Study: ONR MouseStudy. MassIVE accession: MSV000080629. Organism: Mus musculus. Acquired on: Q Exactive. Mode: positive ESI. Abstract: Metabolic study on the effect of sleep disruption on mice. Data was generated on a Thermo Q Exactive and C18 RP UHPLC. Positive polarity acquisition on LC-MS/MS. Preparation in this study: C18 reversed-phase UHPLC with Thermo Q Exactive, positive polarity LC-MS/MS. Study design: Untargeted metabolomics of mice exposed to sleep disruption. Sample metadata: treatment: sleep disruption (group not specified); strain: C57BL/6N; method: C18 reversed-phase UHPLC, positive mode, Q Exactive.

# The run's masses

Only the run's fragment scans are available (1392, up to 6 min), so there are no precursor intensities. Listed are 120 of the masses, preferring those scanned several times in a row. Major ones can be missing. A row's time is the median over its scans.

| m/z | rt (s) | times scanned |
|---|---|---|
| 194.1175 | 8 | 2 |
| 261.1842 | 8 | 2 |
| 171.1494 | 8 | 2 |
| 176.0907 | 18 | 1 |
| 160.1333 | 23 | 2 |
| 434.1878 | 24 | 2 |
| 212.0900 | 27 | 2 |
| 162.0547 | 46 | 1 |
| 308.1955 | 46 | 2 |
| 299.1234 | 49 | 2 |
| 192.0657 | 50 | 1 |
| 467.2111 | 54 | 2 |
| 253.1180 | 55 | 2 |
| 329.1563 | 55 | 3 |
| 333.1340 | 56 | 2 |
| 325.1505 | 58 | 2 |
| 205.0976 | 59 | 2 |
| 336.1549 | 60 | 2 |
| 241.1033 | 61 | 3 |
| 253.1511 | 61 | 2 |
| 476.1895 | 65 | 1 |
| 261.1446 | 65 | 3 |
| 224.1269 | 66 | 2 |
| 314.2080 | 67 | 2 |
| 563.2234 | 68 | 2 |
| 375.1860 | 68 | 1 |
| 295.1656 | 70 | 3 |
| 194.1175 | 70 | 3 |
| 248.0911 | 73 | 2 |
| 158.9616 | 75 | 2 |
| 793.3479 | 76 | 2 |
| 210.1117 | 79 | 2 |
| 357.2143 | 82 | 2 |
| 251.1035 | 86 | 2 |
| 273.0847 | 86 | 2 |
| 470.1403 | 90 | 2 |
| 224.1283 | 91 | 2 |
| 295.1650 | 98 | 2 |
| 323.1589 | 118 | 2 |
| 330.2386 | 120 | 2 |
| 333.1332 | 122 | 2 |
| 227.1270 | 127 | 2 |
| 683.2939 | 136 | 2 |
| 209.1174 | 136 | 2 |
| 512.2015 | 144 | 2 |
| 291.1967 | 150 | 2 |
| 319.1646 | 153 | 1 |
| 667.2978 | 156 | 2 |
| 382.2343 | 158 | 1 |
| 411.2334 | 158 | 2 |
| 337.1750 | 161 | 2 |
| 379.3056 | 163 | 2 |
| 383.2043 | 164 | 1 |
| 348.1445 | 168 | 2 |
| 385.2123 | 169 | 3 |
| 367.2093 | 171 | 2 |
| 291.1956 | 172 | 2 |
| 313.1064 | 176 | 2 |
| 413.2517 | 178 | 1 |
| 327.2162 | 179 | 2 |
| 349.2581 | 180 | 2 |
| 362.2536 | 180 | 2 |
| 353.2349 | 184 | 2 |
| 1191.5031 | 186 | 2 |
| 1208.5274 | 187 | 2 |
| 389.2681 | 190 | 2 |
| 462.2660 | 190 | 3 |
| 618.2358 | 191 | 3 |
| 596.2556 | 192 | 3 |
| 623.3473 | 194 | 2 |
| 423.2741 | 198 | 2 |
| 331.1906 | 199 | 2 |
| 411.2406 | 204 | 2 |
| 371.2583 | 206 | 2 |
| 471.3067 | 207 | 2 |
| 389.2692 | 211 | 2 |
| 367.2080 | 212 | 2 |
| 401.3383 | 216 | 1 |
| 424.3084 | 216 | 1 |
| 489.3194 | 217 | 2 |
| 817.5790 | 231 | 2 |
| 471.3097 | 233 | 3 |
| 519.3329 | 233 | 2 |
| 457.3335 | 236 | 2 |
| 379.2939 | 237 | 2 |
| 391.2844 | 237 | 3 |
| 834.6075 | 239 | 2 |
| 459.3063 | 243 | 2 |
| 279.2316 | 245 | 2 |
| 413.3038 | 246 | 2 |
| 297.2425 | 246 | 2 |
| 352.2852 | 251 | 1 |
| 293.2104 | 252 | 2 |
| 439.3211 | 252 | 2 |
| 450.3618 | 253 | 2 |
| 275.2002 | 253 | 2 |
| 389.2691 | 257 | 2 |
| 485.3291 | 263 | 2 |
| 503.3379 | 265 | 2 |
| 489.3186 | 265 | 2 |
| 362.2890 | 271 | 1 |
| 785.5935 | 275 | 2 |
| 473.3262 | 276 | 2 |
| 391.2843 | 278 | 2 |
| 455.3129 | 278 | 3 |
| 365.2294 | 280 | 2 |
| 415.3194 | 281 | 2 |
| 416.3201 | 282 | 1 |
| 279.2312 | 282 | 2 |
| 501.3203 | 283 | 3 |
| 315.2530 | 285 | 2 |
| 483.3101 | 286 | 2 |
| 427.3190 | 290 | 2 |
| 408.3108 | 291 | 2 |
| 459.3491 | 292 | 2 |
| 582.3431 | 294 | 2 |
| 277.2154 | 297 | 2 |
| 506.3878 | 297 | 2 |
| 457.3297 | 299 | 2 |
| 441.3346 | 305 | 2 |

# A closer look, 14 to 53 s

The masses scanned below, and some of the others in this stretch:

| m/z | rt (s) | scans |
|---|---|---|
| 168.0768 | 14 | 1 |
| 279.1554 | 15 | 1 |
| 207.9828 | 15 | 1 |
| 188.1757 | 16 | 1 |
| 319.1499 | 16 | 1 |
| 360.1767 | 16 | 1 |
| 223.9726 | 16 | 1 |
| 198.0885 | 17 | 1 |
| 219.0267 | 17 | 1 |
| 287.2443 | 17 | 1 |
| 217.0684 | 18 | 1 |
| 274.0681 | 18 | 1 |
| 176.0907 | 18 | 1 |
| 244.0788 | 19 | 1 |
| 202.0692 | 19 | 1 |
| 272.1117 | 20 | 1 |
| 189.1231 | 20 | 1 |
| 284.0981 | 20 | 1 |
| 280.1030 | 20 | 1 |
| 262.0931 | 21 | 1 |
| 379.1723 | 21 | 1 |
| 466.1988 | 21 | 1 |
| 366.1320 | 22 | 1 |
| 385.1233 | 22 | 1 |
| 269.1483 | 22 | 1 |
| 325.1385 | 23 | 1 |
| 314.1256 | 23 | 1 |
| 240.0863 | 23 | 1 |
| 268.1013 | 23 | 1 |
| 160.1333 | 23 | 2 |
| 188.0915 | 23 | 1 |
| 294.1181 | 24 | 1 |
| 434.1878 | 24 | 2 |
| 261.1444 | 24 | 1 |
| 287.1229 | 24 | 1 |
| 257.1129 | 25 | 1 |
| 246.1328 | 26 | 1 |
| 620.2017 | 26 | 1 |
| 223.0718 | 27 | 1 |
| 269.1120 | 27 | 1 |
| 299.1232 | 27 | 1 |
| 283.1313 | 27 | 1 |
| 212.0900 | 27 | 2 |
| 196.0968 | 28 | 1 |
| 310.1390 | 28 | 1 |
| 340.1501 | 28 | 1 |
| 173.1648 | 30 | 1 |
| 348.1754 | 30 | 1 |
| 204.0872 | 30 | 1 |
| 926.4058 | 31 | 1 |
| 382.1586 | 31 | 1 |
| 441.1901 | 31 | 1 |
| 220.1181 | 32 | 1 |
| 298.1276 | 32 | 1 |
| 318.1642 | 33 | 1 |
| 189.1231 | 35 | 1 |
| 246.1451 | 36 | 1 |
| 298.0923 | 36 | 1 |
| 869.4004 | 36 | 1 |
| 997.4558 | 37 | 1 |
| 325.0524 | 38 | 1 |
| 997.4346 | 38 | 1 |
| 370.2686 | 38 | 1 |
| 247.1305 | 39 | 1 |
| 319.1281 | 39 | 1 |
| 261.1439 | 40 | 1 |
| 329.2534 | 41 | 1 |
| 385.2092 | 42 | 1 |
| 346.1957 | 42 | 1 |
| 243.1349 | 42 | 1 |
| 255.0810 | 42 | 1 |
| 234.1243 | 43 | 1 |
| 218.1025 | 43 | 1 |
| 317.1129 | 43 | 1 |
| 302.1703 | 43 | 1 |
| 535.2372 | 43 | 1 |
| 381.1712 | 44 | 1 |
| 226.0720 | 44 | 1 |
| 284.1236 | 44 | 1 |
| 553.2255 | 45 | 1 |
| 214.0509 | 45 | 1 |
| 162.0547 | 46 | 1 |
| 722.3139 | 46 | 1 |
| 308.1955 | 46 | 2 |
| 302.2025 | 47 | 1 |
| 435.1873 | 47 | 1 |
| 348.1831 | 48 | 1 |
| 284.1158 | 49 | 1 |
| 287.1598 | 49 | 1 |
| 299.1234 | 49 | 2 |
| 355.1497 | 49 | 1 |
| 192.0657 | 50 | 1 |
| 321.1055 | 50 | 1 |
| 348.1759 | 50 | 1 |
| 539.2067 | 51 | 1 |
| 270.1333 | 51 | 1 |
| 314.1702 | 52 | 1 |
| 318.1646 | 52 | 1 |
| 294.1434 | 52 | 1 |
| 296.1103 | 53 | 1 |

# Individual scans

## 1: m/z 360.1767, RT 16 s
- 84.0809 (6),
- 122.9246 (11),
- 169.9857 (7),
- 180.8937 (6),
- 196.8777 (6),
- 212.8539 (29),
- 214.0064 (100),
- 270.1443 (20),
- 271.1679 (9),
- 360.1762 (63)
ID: Best ion formula, uncertain: C15H26N3O7+. This spectrum alone may not be enough to confirm it. Some main peaks are unassigned, so the spectrum may be mixed.

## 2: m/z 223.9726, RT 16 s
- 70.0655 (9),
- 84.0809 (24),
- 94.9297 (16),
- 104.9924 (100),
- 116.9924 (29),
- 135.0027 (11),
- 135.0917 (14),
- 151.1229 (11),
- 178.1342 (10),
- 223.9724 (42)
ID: Losses from the precursor: C5H7NO3 to 94.9297. No confident formula. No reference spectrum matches.

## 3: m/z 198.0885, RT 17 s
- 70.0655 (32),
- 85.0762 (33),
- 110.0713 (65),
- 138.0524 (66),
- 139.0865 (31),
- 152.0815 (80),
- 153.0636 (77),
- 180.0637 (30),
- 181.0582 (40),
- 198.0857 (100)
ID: [M+H]+ of C8H11N3O3, probably N-Acetylhistidine, CC(=O)NC(Cc1cnc[nH]1)C(=O)O. Confidence 0.75. Class: Carboxylic acids and derivatives. A better scan would help confirm this.
Ranked candidates for C8H11N3O3 [M+H]+: 75% N-Acetylhistidine, CC(=O)NC(Cc1cnc[nH]1)C(=O)O; 3% 2-acetamido-3-(1H-imidazol-2-yl)propanoic acid, CC(=O)NC(Cc1ncc[nH]1)C(=O)O (in silico); 22% not listed
Assigned peaks: m/z 70.0655 C4H8N+; m/z 85.0762 C4H9N2+; m/z 110.0713 C5H8N3+ histidine immonium; m/z 139.0865 C7H11N2O+ loss of CHNO2; m/z 152.0815 C7H10N3O+ loss of CH2O2; m/z 198.0857 C8H12N3O3+ precursor

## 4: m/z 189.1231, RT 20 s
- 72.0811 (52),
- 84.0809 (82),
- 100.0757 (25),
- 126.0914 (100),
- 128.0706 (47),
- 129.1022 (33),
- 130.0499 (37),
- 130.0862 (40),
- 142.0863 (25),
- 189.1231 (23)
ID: [M+H]+ of C8H16N2O3; best candidate, uncertain: N-alpha-acetyllysine, CC(=O)NC(CCCCN)C(=O)O. Confidence 0.66.
Ranked candidates for C8H16N2O3 [M+H]+: 66% N-alpha-acetyllysine, CC(=O)NC(CCCCN)C(=O)O; 34% not listed
Assigned peaks: m/z 72.0811 C4H10N+; m/z 84.0809 C5H10N+; m/z 100.0757 C5H10NO+ loss of C3H7NO2; m/z 126.0914 C7H12NO+ loss of CH5NO2; m/z 128.0706 C6H10NO2+ loss of C2H7NO; m/z 129.1022 C6H13N2O+ loss of C2H4O2; m/z 130.0499 C5H8NO3+ loss of C3H9N; m/z 130.0862 C6H12NO2+ loss of C2H5NO; m/z 142.0863 C7H12NO2+ loss of CH5NO; m/z 189.1231 C8H17N2O3+ precursor

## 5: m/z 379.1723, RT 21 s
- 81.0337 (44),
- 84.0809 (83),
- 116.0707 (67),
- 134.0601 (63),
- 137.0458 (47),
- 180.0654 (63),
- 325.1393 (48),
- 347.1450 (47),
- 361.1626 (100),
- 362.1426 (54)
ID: Best ion formula, uncertain: C15H27N2O9+. A better scan would help confirm this. Confidence 0.73.
Ranked candidates for C15H26N2O9 [M+H]+: 11% CC(C)C(NCC1(O)OCC(O)C1O)C(=O)NC(CCC(=O)O)C(=O)O (in silico); 89% not listed
Assigned peaks: m/z 81.0337 C5H5O+; m/z 84.0809 C5H10N+; m/z 116.0707 C5H10NO2+; m/z 134.0601 C8H8NO+; m/z 180.0654 C9H10NO3+; m/z 325.1393 C15H21N2O6+ loss of 3 H2O; m/z 347.1450 C14H23N2O8+ loss of CH4O; m/z 361.1626 C15H25N2O8+ loss of H2O; m/z 362.1426 C15H24NO9+ loss of NH3

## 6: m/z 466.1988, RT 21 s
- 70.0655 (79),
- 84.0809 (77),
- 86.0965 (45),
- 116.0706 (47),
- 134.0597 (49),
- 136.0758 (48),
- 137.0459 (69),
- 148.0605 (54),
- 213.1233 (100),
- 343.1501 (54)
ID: Best ion formula, uncertain: C25H28N3O6+. This spectrum alone may not be enough to confirm it. Confidence 0.58.
Ranked candidates for C25H27N3O6 [M+H]+: 15% Uroerythrin, C=CC1=C(C)C(=O)N=C1C=c1[nH]c(=Cc2[nH]c(O)c(C)c2CCC(=O)O)c(CCC(=O)O)c1C; 12% C=CC1=C(C)C(=Cc2[nH]c(C=C3NC(=O)C(C)=C3CCC(=O)O)c(CCC(=O)O)c2C)NC1=O; 73% not listed
Assigned peaks: m/z 70.0655 C4H8N+; m/z 84.0809 C5H10N+; m/z 86.0965 C5H12N+; m/z 116.0706 C5H10NO2+; m/z 134.0597 C8H8NO+; m/z 136.0758 C8H10NO+; m/z 148.0605 C5H10NO4+; m/z 213.1233 C10H17N2O3+

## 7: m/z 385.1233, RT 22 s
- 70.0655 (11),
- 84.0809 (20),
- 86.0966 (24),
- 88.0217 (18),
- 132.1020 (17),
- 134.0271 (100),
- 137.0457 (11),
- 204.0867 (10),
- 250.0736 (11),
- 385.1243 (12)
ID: Small ions: 86.0966 C5H12N+, 84.0809 C5H10N+, 70.0655 C4H8N+. Possible markers: 86.0966 (leucine or isoleucine immonium), 84.0809 (lysine or pipecolate immonium). No confident formula. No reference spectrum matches.

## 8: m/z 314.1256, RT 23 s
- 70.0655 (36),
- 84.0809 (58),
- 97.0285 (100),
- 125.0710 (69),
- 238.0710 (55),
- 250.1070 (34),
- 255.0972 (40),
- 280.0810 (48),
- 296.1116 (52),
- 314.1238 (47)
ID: C14H20NO7+; most likely C14H19NO7 as [M+H]+. No structure assigned. Confidence 0.88.
Assigned peaks: m/z 70.0655 C4H8N+; m/z 84.0809 C5H10N+; m/z 97.0285 C5H5O2+; m/z 238.0710 C11H12NO5+ loss of C3H8O2; m/z 250.1070 C13H16NO4+ loss of CH2O2 + H2O; m/z 280.0810 C13H14NO6+; m/z 296.1116 C14H18NO6+ loss of H2O; m/z 314.1238 C14H20NO7+ precursor

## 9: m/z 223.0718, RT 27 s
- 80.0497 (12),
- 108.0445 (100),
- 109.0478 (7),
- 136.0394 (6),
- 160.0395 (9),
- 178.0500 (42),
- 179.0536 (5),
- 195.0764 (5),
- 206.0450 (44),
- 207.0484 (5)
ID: C10H11N2O4+; most likely C10H10N2O4 as [M+H]+. No structure assigned. Confidence 0.72.
Assigned peaks: m/z 80.0497 C5H6N+; m/z 108.0445 C6H6NO+; m/z 136.0394 C7H6NO2+ loss of C3H5NO2; m/z 160.0395 C9H6NO2+ loss of CH5NO2; m/z 178.0500 C9H8NO3+ loss of CH3NO; m/z 195.0764 C9H11N2O3+ loss of CO; m/z 206.0450 C10H8NO4+ loss of NH3

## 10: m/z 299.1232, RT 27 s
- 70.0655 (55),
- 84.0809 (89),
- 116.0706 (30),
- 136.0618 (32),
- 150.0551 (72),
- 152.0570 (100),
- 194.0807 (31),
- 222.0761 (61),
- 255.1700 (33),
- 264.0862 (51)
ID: Ion formula C13H19N2O6+; adduct and structure open. A better scan would help confirm this. Confidence 0.96.
Assigned peaks: m/z 70.0655 C4H8N+; m/z 84.0809 C5H10N+; m/z 116.0706 C5H10NO2+; m/z 150.0551 C8H8NO2+; m/z 152.0570 C7H8N2O2+•; m/z 194.0807 C10H12NO3+; m/z 222.0761 C11H12NO4+ loss of C2H7NO2; m/z 264.0862 C13H14NO5+ loss of H2O + NH3

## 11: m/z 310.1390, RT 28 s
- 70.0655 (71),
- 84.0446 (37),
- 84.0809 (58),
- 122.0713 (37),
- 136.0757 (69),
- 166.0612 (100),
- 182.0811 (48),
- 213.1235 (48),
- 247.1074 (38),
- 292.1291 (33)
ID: [M+H]+ of C14H19N3O5; a weak lead is Gln-Tyr, NC(=O)CCC(N)C(=O)NC(Cc1ccc(O)cc1)C(=O)O or something close to it. Confidence 0.52. Class: Carboxylic acids and derivatives.
Ranked candidates for C14H19N3O5 [M+H]+: 41% Gln-Tyr, NC(=O)CCC(N)C(=O)NC(Cc1ccc(O)cc1)C(=O)O; 59% not listed
Assigned peaks: m/z 70.0655 C4H8N+; m/z 84.0446 C4H6NO+; m/z 84.0809 C5H10N+; m/z 122.0713 C6H8N3+; m/z 136.0757 C8H10NO+; m/z 166.0612 C7H8N3O2+; m/z 182.0811 C9H12NO3+; m/z 213.1235 C10H17N2O3+ loss of C4H3NO2; m/z 247.1074 C13H15N2O3+ loss of CH5NO2; m/z 292.1291 C14H18N3O4+ loss of H2O

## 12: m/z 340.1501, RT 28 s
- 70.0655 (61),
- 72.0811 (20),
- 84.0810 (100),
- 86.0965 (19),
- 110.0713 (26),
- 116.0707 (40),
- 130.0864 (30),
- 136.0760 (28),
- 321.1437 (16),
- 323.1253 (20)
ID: Losses from the precursor: NH3 to 323.1253. Tentative formulas, best first: C15H22N3O6+, score 0.72. If right, neutral C15H21N3O6, [M+H]+. Under C15H22N3O6+: peaks explained: 323.1253 C15H19N2O6+, 136.0760 C8H10NO+, 130.0864 C6H12NO2+, 116.0707 C5H10NO2+, 110.0713 C5H8N3+, 86.0965 C5H12N+, 84.0810 C5H10N+, 72.0811 C4H10N+, 70.0655 C4H8N+. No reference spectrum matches.

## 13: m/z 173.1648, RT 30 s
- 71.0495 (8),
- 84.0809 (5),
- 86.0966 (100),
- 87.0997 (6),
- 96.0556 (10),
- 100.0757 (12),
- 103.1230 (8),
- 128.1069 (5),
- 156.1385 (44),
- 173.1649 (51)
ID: C9H21N2O+; most likely C9H20N2O as [M+H]+. No structure assigned. Confidence 0.95. Class: Carboximidic acids and derivatives.
Ranked candidates for C9H20N2O [M+H]+: 11% N-(5-aminopentyl)butanamide, CCCC(=O)NCCCCCN (in silico); 5% N-(5-aminopentyl)-2-methylpropanamide, CC(C)C(=O)NCCCCCN; 84% not listed
Assigned peaks: m/z 71.0495 C4H7O+; m/z 84.0809 C5H10N+ loss of C4H11NO; m/z 86.0966 C5H12N+ loss of C4H9NO; m/z 100.0757 C5H10NO+ loss of C4H11N; m/z 103.1230 C5H15N2+ loss of C4H6O; m/z 128.1069 C7H14NO+ loss of C2H7N; m/z 156.1385 C9H18NO+ loss of NH3; m/z 173.1649 C9H21N2O+ precursor

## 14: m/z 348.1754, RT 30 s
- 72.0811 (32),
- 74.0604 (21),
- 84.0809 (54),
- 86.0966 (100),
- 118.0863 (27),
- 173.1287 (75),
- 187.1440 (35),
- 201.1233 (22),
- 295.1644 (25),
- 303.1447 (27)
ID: C14H26N3O7+; most likely C14H25N3O7 as [M+H]+. No structure assigned. Confidence 0.97. Class: Polypeptides.
Ranked candidates for C14H25N3O7 [M+H]+: 14% Leu-Ser-Glu, CC(C)CC(N)C(=O)NC(CO)C(=O)NC(CCC(=O)O)C(=O)O; 86% not listed
Assigned peaks: m/z 72.0811 C4H10N+; m/z 74.0604 C3H8NO+; m/z 84.0809 C5H10N+; m/z 86.0966 C5H12N+; m/z 118.0863 C5H12NO2+; m/z 173.1287 C8H17N2O2+; m/z 187.1440 C9H19N2O2+; m/z 201.1233 C9H17N2O3+

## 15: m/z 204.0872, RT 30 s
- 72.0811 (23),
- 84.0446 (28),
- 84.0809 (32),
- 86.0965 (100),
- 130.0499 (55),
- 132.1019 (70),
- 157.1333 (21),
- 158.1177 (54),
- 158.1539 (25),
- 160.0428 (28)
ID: C8H14NO5+; most likely C8H13NO5 as [M+H]+. No structure assigned. Confidence 0.92. Class: Carboxylic acids and derivatives.
Assigned peaks: m/z 72.0811 C4H10N+; m/z 84.0446 C4H6NO+; m/z 84.0809 C5H10N+; m/z 86.0965 C5H12N+; m/z 130.0499 C5H8NO3+ loss of C3H6O2; m/z 132.1019 C6H14NO2+ loss of C2O3

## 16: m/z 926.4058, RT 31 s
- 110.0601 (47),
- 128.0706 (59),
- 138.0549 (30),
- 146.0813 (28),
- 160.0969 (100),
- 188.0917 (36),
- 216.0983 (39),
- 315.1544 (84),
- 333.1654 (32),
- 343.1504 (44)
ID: Small ions: 146.0813 C6H12NO3+. No confident formula. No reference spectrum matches.

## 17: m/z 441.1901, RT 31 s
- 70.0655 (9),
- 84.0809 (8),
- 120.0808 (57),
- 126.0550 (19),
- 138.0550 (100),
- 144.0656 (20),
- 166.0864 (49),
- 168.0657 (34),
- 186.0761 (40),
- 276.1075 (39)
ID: C20H29N2O9+; most likely C20H28N2O9 as [M+H]+. No structure assigned. Confidence 0.98.
Assigned peaks: m/z 70.0655 C4H8N+; m/z 84.0809 C5H10N+; m/z 120.0808 C8H10N+; m/z 126.0550 C6H8NO2+; m/z 138.0550 C7H8NO2+; m/z 144.0656 C6H10NO3+; m/z 166.0864 C9H12NO2+; m/z 168.0657 C8H10NO3+; m/z 186.0761 C8H12NO4+; m/z 276.1075 C11H18NO7+

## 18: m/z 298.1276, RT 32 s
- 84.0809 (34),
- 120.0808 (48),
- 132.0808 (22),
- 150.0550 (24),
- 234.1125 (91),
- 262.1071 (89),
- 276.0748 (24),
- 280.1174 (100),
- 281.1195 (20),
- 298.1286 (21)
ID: C14H20NO6+; most likely C14H19NO6 as [M+H]+. No structure assigned. Confidence 0.97. Class: Carboxylic acids and derivatives.
Ranked candidates for C14H19NO6 [M+H]+: 9% O=C(O)C(Cc1ccccc1)NCC(=O)C(O)C(O)CO; 6% O=C(O)C(Cc1ccccc1)NCC1(O)OCC(O)C1O; 85% not listed
Assigned peaks: m/z 84.0809 C5H10N+; m/z 120.0808 C8H10N+; m/z 132.0808 C9H10N+; m/z 150.0550 C8H8NO2+; m/z 234.1125 C13H16NO3+ loss of CH2O2 + H2O; m/z 262.1071 C14H16NO4+ loss of 2 H2O; m/z 280.1174 C14H18NO5+ loss of H2O; m/z 298.1286 C14H20NO6+ precursor

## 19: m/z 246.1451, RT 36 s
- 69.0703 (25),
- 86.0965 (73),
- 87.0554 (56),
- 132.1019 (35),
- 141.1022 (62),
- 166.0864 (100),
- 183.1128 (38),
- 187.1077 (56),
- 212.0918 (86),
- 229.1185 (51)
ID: C10H20N3O4+; most likely C10H19N3O4 as [M+H]+. No structure assigned. Confidence 0.96. Class: Carboxylic acids and derivatives.
Ranked candidates for C10H19N3O4 [M+H]+: 18% Asparaginyl-Isoleucine, CCC(C)C(NC(=O)C(N)CC(N)=O)C(=O)O; 4% Asn-Leu, CC(C)CC(NC(=O)C(N)CC(N)=O)C(=O)O; 78% not listed
Assigned peaks: m/z 69.0703 C5H9+; m/z 86.0965 C5H12N+; m/z 87.0554 C3H7N2O+; m/z 132.1019 C6H14NO2+; m/z 141.1022 C7H13N2O+; m/z 166.0864 C9H12NO2+; m/z 183.1128 C9H15N2O2+ loss of CH5NO2; m/z 187.1077 C8H15N2O3+ loss of C2H5NO; m/z 229.1185 C10H17N2O4+ loss of NH3

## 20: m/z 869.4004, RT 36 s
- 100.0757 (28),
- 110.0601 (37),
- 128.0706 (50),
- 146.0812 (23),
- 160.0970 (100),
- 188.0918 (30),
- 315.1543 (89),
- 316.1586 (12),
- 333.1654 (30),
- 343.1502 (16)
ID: Small ions: 146.0812 C6H12NO3+. No confident formula. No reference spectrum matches.

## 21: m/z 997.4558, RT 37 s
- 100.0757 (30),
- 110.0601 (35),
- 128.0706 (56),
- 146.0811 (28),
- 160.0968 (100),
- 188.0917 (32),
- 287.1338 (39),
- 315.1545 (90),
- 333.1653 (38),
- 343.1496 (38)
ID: Small ions: 146.0811 C6H12NO3+. No confident formula. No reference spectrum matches.

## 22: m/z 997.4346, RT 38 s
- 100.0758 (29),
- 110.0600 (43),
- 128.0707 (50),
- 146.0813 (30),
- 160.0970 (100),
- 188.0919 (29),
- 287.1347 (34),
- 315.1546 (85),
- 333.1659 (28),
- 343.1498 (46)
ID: Small ions: 146.0813 C6H12NO3+. No confident formula. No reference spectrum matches.

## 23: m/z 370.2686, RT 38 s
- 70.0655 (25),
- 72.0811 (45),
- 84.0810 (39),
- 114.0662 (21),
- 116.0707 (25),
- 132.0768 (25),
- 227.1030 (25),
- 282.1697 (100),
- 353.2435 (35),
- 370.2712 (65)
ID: C19H36N3O4+; most likely C19H35N3O4 as [M+H]+. No structure assigned. Confidence 0.82.
Assigned peaks: m/z 70.0655 C4H8N+; m/z 72.0811 C4H10N+; m/z 84.0810 C5H10N+; m/z 114.0662 C4H8N3O+; m/z 116.0707 C5H10NO2+; m/z 132.0768 C4H10N3O2+; m/z 227.1030 C10H15N2O4+; m/z 282.1697 C15H24NO4+ loss of C4H12N2; m/z 353.2435 C19H33N2O4+ loss of NH3; m/z 370.2712 C19H36N3O4+ precursor

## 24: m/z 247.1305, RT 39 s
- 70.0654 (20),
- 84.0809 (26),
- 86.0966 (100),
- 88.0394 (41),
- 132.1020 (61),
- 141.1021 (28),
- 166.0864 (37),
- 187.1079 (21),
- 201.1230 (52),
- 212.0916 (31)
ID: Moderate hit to aspartylleucine, C(=O)(NC(CC(C)C)C(=O)O)C(N)CC(=O)O; C10H18N2O5 as [M+H]+. The formula is firmer than the structure.
Assigned peaks: m/z 70.0654 C4H8N+; m/z 84.0809 C5H10N+; m/z 86.0966 C5H12N+; m/z 88.0394 C3H6NO2+; m/z 132.1020 C6H14NO2+; m/z 141.1021 C7H13N2O+; m/z 166.0864 C9H12NO2+; m/z 187.1079 C8H15N2O3+ loss of C2H4O2; m/z 201.1230 C9H17N2O3+ loss of CH2O2; m/z 212.0916 C10H14NO4+ loss of H2O + NH3

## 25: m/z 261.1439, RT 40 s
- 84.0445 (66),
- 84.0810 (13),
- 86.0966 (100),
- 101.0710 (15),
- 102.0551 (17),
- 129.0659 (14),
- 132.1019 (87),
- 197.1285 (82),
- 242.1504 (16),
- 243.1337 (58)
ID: C11H21N2O5+; most likely C11H20N2O5 as [M+H]+. No structure assigned. Confidence 0.96. Class: Carboxylic acids and derivatives.
Ranked candidates for C11H20N2O5 [M+H]+: 43% glutamylisoleucine, CCC(C)C(NC(=O)C(N)CCC(=O)O)C(=O)O; 3% Glu-Leu, CC(C)CC(NC(=O)C(N)CCC(=O)O)C(=O)O; 3% gamma-Glu-Ile, CCC(C)C(NC(=O)CCC(N)C(=O)O)C(=O)O; 51% not listed
Assigned peaks: m/z 84.0445 C4H6NO+; m/z 84.0810 C5H10N+; m/z 86.0966 C5H12N+; m/z 101.0710 C4H9N2O+; m/z 102.0551 C4H8NO2+; m/z 129.0659 C5H9N2O2+; m/z 132.1019 C6H14NO2+; m/z 197.1285 C10H17N2O2+ loss of CH2O2 + H2O; m/z 243.1337 C11H19N2O4+ loss of H2O

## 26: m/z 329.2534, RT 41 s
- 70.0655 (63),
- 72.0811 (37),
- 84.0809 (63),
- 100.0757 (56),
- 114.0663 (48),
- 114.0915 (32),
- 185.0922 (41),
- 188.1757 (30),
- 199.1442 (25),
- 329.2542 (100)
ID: Best ion formula, uncertain: C16H33N4O3+. Confidence 0.50.
Assigned peaks: m/z 70.0655 C4H8N+; m/z 72.0811 C4H10N+; m/z 84.0809 C5H10N+; m/z 100.0757 C5H10NO+; m/z 114.0663 C4H8N3O+; m/z 114.0915 C6H12NO+; m/z 185.0922 C8H13N2O3+; m/z 188.1757 C9H22N3O+; m/z 199.1442 C10H19N2O2+; m/z 329.2542 C16H33N4O3+ precursor

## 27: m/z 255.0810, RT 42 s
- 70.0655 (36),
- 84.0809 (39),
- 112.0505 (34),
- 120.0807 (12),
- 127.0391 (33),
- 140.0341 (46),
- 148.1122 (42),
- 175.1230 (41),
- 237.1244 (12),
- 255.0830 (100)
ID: Losses from the precursor: SO3 to 175.1230. Small ions: 148.1122 C10H14N+, 140.0341 C6H6NO3+, 120.0807 C8H10N+, 84.0809 C5H10N+, 70.0655 C4H8N+. Possible markers: 120.0807 (phenylalanine immonium), 84.0809 (lysine or pipecolate immonium), 70.0655 (proline immonium). Tentative formulas, best first: C11H15N2O3S+, score 0.08. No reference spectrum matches.

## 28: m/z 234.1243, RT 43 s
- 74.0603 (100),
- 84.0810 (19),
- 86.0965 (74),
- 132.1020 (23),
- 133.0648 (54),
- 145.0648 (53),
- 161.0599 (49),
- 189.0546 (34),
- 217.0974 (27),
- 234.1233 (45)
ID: Ion formula C12H16N3O2+; adduct and structure open. Confidence 0.98.
Assigned peaks: m/z 74.0603 C3H8NO+; m/z 84.0810 C5H10N+; m/z 86.0965 C5H12N+; m/z 133.0648 C9H9O+; m/z 145.0648 C10H9O+ loss of C2H7N3O; m/z 161.0599 C10H9O2+ loss of C2H7N3; m/z 217.0974 C12H13N2O2+ loss of NH3; m/z 234.1233 C12H16N3O2+ precursor

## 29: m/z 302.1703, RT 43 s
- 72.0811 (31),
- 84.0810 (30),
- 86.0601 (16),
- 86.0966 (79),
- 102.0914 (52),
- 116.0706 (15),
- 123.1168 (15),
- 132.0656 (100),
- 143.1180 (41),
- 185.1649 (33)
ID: C13H24N3O5+; most likely C13H23N3O5 as [M+H]+. No structure assigned. Confidence 0.95. Class: Carboxylic acids and derivatives.
Ranked candidates for C13H23N3O5 [M+H]+: 15% CCC(C)C(NC(=O)CN)C(=O)N1CC(O)CC1C(=O)O (in silico); 13% CC(C)CC(NC(=O)CN)C(=O)N1CC(O)CC1C(=O)O; 72% not listed
Assigned peaks: m/z 72.0811 C4H10N+; m/z 84.0810 C5H10N+; m/z 86.0601 C4H8NO+; m/z 86.0966 C5H12N+; m/z 102.0914 C5H12NO+; m/z 116.0706 C5H10NO2+; m/z 123.1168 C9H15+; m/z 132.0656 C5H10NO3+; m/z 143.1180 C7H15N2O+; m/z 185.1649 C10H21N2O+

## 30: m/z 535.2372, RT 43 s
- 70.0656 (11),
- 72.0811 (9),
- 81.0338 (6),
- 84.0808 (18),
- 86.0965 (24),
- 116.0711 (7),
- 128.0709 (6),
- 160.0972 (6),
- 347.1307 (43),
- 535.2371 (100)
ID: Small ions: 116.0711 C5H10NO2+, 86.0965 C5H12N+, 84.0808 C5H10N+, 72.0811 C4H10N+, 70.0656 C4H8N+. Possible markers: 86.0965 (leucine or isoleucine immonium), 84.0808 (lysine or pipecolate immonium), 70.0656 (proline immonium). No confident formula. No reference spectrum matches.

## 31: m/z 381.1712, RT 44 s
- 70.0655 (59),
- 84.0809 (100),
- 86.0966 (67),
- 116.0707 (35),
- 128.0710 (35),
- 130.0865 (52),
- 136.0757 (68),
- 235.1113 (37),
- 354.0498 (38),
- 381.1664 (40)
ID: Small ions: 116.0707 C5H10NO2+, 86.0966 C5H12N+, 84.0809 C5H10N+, 70.0655 C4H8N+. Possible markers: 86.0966 (leucine or isoleucine immonium), 84.0809 (lysine or pipecolate immonium), 70.0655 (proline immonium). No confident formula. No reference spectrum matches.

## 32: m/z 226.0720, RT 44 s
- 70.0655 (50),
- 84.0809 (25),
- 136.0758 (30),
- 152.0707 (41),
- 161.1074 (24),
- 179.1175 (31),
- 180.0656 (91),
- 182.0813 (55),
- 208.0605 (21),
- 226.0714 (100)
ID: C10H12NO5+; most likely C10H11NO5 as [M+H]+. No structure assigned. Confidence 0.84.
Assigned peaks: m/z 70.0655 C4H8N+; m/z 136.0758 C8H10NO+ loss of C2H2O4; m/z 152.0707 C8H10NO2+ loss of C2H2O3; m/z 180.0656 C9H10NO3+ loss of CH2O2; m/z 182.0813 C9H12NO3+ loss of CO2; m/z 208.0605 C10H10NO4+ loss of H2O; m/z 226.0714 C10H12NO5+ precursor

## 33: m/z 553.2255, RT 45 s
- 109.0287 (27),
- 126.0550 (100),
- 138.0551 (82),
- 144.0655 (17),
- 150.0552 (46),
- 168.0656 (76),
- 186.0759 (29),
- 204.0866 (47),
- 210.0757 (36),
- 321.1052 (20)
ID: C22H37N2O14+; most likely C22H36N2O14 as [M+H]+. No structure assigned. Confidence 0.80. Class: Organooxygen compounds.
Ranked candidates for C22H36N2O14 [M+H]+: 15% COC(=O)C(C)OC1C(NC(C)=O)C(O)OC(COC(C)=O)C1OC1OC(CO)C(O)C(O)C1NC(C)=O (in silico); 85% not listed
Assigned peaks: m/z 109.0287 C6H5O2+; m/z 126.0550 C6H8NO2+; m/z 138.0551 C7H8NO2+; m/z 144.0655 C6H10NO3+; m/z 150.0552 C8H8NO2+; m/z 168.0656 C8H10NO3+; m/z 186.0759 C8H12NO4+; m/z 204.0866 C8H14NO5+; m/z 210.0757 C10H12NO4+

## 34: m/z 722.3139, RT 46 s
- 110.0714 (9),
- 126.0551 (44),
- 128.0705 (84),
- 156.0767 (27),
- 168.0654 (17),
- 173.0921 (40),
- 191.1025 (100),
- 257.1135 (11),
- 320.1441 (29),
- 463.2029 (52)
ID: No confident formula. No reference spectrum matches.

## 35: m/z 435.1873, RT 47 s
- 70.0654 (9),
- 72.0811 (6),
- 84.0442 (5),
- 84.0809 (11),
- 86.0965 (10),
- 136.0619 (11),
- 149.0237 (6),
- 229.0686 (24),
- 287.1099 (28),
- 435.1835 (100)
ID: Small ions: 86.0965 C5H12N+, 84.0809 C5H10N+, 84.0442 C4H6NO+, 72.0811 C4H10N+, 70.0654 C4H8N+. Possible markers: 84.0809 (lysine or pipecolate immonium), 84.0442 (glutamate or glutamine fragment), 70.0654 (proline immonium). Tentative formulas, best first: C20H27N4O7+, score 0.10. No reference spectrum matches.

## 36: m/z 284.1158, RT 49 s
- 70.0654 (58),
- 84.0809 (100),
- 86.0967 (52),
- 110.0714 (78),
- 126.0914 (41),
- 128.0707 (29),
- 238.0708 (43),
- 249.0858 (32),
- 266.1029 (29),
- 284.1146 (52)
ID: Small ions: 86.0967 C5H12N+, 84.0809 C5H10N+, 70.0654 C4H8N+. Possible markers: 86.0967 (leucine or isoleucine immonium), 84.0809 (lysine or pipecolate immonium), 70.0654 (proline immonium). Tentative formulas, best first: C13H19ClN3O2+, score 0.20. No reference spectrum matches.

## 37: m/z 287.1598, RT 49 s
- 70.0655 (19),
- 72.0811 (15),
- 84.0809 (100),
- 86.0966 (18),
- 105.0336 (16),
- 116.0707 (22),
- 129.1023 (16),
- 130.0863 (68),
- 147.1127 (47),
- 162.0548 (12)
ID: C13H23N2O5+; most likely C13H22N2O5 as [M+H]+. No structure assigned. Confidence 0.75. Class: Carboxylic acids and derivatives.
Assigned peaks: m/z 70.0655 C4H8N+; m/z 72.0811 C4H10N+; m/z 84.0809 C5H10N+; m/z 86.0966 C5H12N+; m/z 105.0336 C7H5O+; m/z 116.0707 C5H10NO2+; m/z 129.1023 C6H13N2O+; m/z 130.0863 C6H12NO2+

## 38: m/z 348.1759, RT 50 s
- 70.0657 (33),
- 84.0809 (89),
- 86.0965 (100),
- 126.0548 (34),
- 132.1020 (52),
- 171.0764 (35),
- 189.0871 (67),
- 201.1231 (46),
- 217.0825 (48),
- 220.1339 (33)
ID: C14H26N3O7+; most likely C14H25N3O7 as [M+H]+. No structure assigned. Confidence 0.95.
Assigned peaks: m/z 70.0657 C4H8N+; m/z 84.0809 C5H10N+; m/z 86.0965 C5H12N+; m/z 126.0548 C6H8NO2+; m/z 132.1020 C6H14NO2+; m/z 171.0764 C7H11N2O3+; m/z 189.0871 C7H13N2O4+; m/z 201.1231 C9H17N2O3+; m/z 217.0825 C8H13N2O5+; m/z 220.1339 C13H18NO2+

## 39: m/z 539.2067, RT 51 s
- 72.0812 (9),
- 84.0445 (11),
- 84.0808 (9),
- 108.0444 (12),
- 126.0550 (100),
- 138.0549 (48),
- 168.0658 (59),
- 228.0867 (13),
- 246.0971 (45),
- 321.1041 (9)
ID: [M+H]+ of C21H34N2O14. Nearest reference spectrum (DAG)(NAM)-None, CC(=O)NC1C(OC2C(CO)OC(O)C(NC(C)=O)C2OC(C)C(=O)O)OC(COC(C)=O)C(O)C1O; the fit is partial, so an isomer is as likely. (Organic oxygen compounds > Organooxygen compounds).
Assigned peaks: m/z 84.0445 C4H6NO+; m/z 108.0444 C6H6NO+; m/z 126.0550 C6H8NO2+; m/z 138.0549 C7H8NO2+; m/z 168.0658 C8H10NO3+; m/z 228.0867 C10H14NO5+; m/z 246.0971 C10H16NO6+

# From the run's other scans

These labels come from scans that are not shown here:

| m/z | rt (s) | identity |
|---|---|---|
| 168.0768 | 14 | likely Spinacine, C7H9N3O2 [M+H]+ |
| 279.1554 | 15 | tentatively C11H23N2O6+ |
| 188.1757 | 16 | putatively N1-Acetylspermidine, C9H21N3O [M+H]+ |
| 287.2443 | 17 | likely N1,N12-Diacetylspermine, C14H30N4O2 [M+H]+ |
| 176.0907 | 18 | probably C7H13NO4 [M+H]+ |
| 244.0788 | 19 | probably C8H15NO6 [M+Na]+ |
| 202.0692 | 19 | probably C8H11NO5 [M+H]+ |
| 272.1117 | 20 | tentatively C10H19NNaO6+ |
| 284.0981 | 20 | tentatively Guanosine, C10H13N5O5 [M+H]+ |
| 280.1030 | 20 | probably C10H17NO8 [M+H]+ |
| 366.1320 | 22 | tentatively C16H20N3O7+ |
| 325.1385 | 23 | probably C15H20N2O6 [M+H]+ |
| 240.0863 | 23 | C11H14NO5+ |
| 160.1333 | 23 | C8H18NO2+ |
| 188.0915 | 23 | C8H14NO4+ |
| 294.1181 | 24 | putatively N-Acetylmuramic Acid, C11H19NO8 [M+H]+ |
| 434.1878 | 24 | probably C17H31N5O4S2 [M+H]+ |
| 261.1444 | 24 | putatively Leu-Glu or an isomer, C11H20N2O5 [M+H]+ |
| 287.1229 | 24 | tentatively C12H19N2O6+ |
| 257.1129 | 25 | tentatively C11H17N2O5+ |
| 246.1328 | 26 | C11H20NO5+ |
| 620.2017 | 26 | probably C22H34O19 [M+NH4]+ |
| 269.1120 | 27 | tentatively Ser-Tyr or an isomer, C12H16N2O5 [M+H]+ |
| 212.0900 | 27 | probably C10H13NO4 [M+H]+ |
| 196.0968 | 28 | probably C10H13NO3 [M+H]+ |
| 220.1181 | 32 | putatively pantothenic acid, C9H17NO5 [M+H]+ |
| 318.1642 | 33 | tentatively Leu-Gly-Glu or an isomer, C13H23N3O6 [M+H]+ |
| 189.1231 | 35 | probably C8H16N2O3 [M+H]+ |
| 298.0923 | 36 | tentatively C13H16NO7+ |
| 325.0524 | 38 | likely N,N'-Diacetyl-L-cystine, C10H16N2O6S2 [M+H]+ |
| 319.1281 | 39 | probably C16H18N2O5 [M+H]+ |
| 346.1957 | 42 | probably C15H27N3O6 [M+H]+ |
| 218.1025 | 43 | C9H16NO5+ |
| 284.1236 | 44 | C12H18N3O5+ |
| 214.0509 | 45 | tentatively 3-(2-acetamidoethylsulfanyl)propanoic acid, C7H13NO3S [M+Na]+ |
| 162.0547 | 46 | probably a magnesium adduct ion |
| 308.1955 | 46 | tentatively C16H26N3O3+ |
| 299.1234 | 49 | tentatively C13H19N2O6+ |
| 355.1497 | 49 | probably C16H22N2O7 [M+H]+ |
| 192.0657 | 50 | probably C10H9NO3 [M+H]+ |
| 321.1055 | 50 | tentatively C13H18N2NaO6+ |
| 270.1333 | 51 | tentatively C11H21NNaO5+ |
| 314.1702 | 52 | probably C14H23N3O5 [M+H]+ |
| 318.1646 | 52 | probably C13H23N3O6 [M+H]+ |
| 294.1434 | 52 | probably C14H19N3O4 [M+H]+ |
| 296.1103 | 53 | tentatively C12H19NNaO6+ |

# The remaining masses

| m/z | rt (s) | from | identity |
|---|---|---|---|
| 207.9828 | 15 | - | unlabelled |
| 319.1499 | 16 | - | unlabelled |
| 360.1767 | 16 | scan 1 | tentatively C15H26N3O7+ (the spectrum may be mixed) |
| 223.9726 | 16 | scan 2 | unlabelled |
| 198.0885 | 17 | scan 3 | likely N-Acetylhistidine, C8H11N3O3 [M+H]+ |
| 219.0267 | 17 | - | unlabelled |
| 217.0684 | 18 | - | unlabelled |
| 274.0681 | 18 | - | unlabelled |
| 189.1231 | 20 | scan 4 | tentatively N-alpha-acetyllysine, C8H16N2O3 [M+H]+ |
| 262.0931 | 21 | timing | probably [M+H-H2O]+ of the molecule that gives 280.1030 (C10H17NO8) |
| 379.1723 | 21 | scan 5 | tentatively C15H27N2O9+ |
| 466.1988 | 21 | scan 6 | tentatively C25H28N3O6+ |
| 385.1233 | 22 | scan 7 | unlabelled |
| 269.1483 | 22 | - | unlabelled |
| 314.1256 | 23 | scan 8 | probably C14H19NO7 [M+H]+ |
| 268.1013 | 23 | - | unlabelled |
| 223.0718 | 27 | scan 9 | probably C10H10N2O4 [M+H]+ |
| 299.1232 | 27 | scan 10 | probably C13H19N2O6+ |
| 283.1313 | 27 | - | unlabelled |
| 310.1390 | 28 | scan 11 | tentatively Gln-Tyr or an isomer, C14H19N3O5 [M+H]+ |
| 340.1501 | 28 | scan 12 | unlabelled |
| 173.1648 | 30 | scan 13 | probably C9H20N2O [M+H]+ |
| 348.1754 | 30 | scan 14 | probably C14H25N3O7 [M+H]+ |
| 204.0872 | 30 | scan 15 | probably C8H13NO5 [M+H]+ |
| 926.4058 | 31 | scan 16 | unlabelled |
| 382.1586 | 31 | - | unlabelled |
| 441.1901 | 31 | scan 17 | probably C20H28N2O9 [M+H]+ |
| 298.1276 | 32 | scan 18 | probably C14H19NO6 [M+H]+ |
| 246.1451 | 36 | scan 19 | probably C10H19N3O4 [M+H]+ |
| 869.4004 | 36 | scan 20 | unlabelled |
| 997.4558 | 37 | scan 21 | unlabelled |
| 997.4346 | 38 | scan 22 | unlabelled |
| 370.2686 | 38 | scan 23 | probably C19H35N3O4 [M+H]+ |
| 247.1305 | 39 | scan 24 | tentatively aspartylleucine or an isomer, C10H18N2O5 [M+H]+ |
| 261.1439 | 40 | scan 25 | probably C11H20N2O5 [M+H]+ |
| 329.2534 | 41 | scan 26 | tentatively C16H33N4O3+ |
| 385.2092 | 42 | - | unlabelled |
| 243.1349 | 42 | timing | probably [M+H-H2O]+ of the molecule that gives 261.1439 (C11H20N2O5) |
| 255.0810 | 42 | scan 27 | unlabelled |
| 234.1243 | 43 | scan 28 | C12H16N3O2+ |
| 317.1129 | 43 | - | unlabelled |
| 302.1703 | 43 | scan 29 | probably C13H23N3O5 [M+H]+ |
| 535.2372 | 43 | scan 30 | unlabelled |
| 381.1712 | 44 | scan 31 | unlabelled |
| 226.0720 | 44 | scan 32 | probably C10H11NO5 [M+H]+ |
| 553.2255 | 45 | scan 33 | probably C22H36N2O14 [M+H]+ |
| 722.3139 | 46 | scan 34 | unlabelled |
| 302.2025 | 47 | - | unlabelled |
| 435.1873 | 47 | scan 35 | unlabelled |
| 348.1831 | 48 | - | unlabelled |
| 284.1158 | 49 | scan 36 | unlabelled |
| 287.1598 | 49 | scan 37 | probably C13H22N2O5 [M+H]+ |
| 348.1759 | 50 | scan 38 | probably C14H25N3O7 [M+H]+ |
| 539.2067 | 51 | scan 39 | tentatively (DAG)(NAM)-None or an isomer, C21H34N2O14 [M+H]+ |

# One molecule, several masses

- At 20 s, 2 masses probably come from one molecule, C10H17NO8: 280.1030 [M+H]+ and 262.0931 [M+H-H2O]+.
- At 40 s, 2 masses probably come from one molecule, C11H20N2O5: 261.1439 [M+H]+ and 243.1349 [M+H-H2O]+.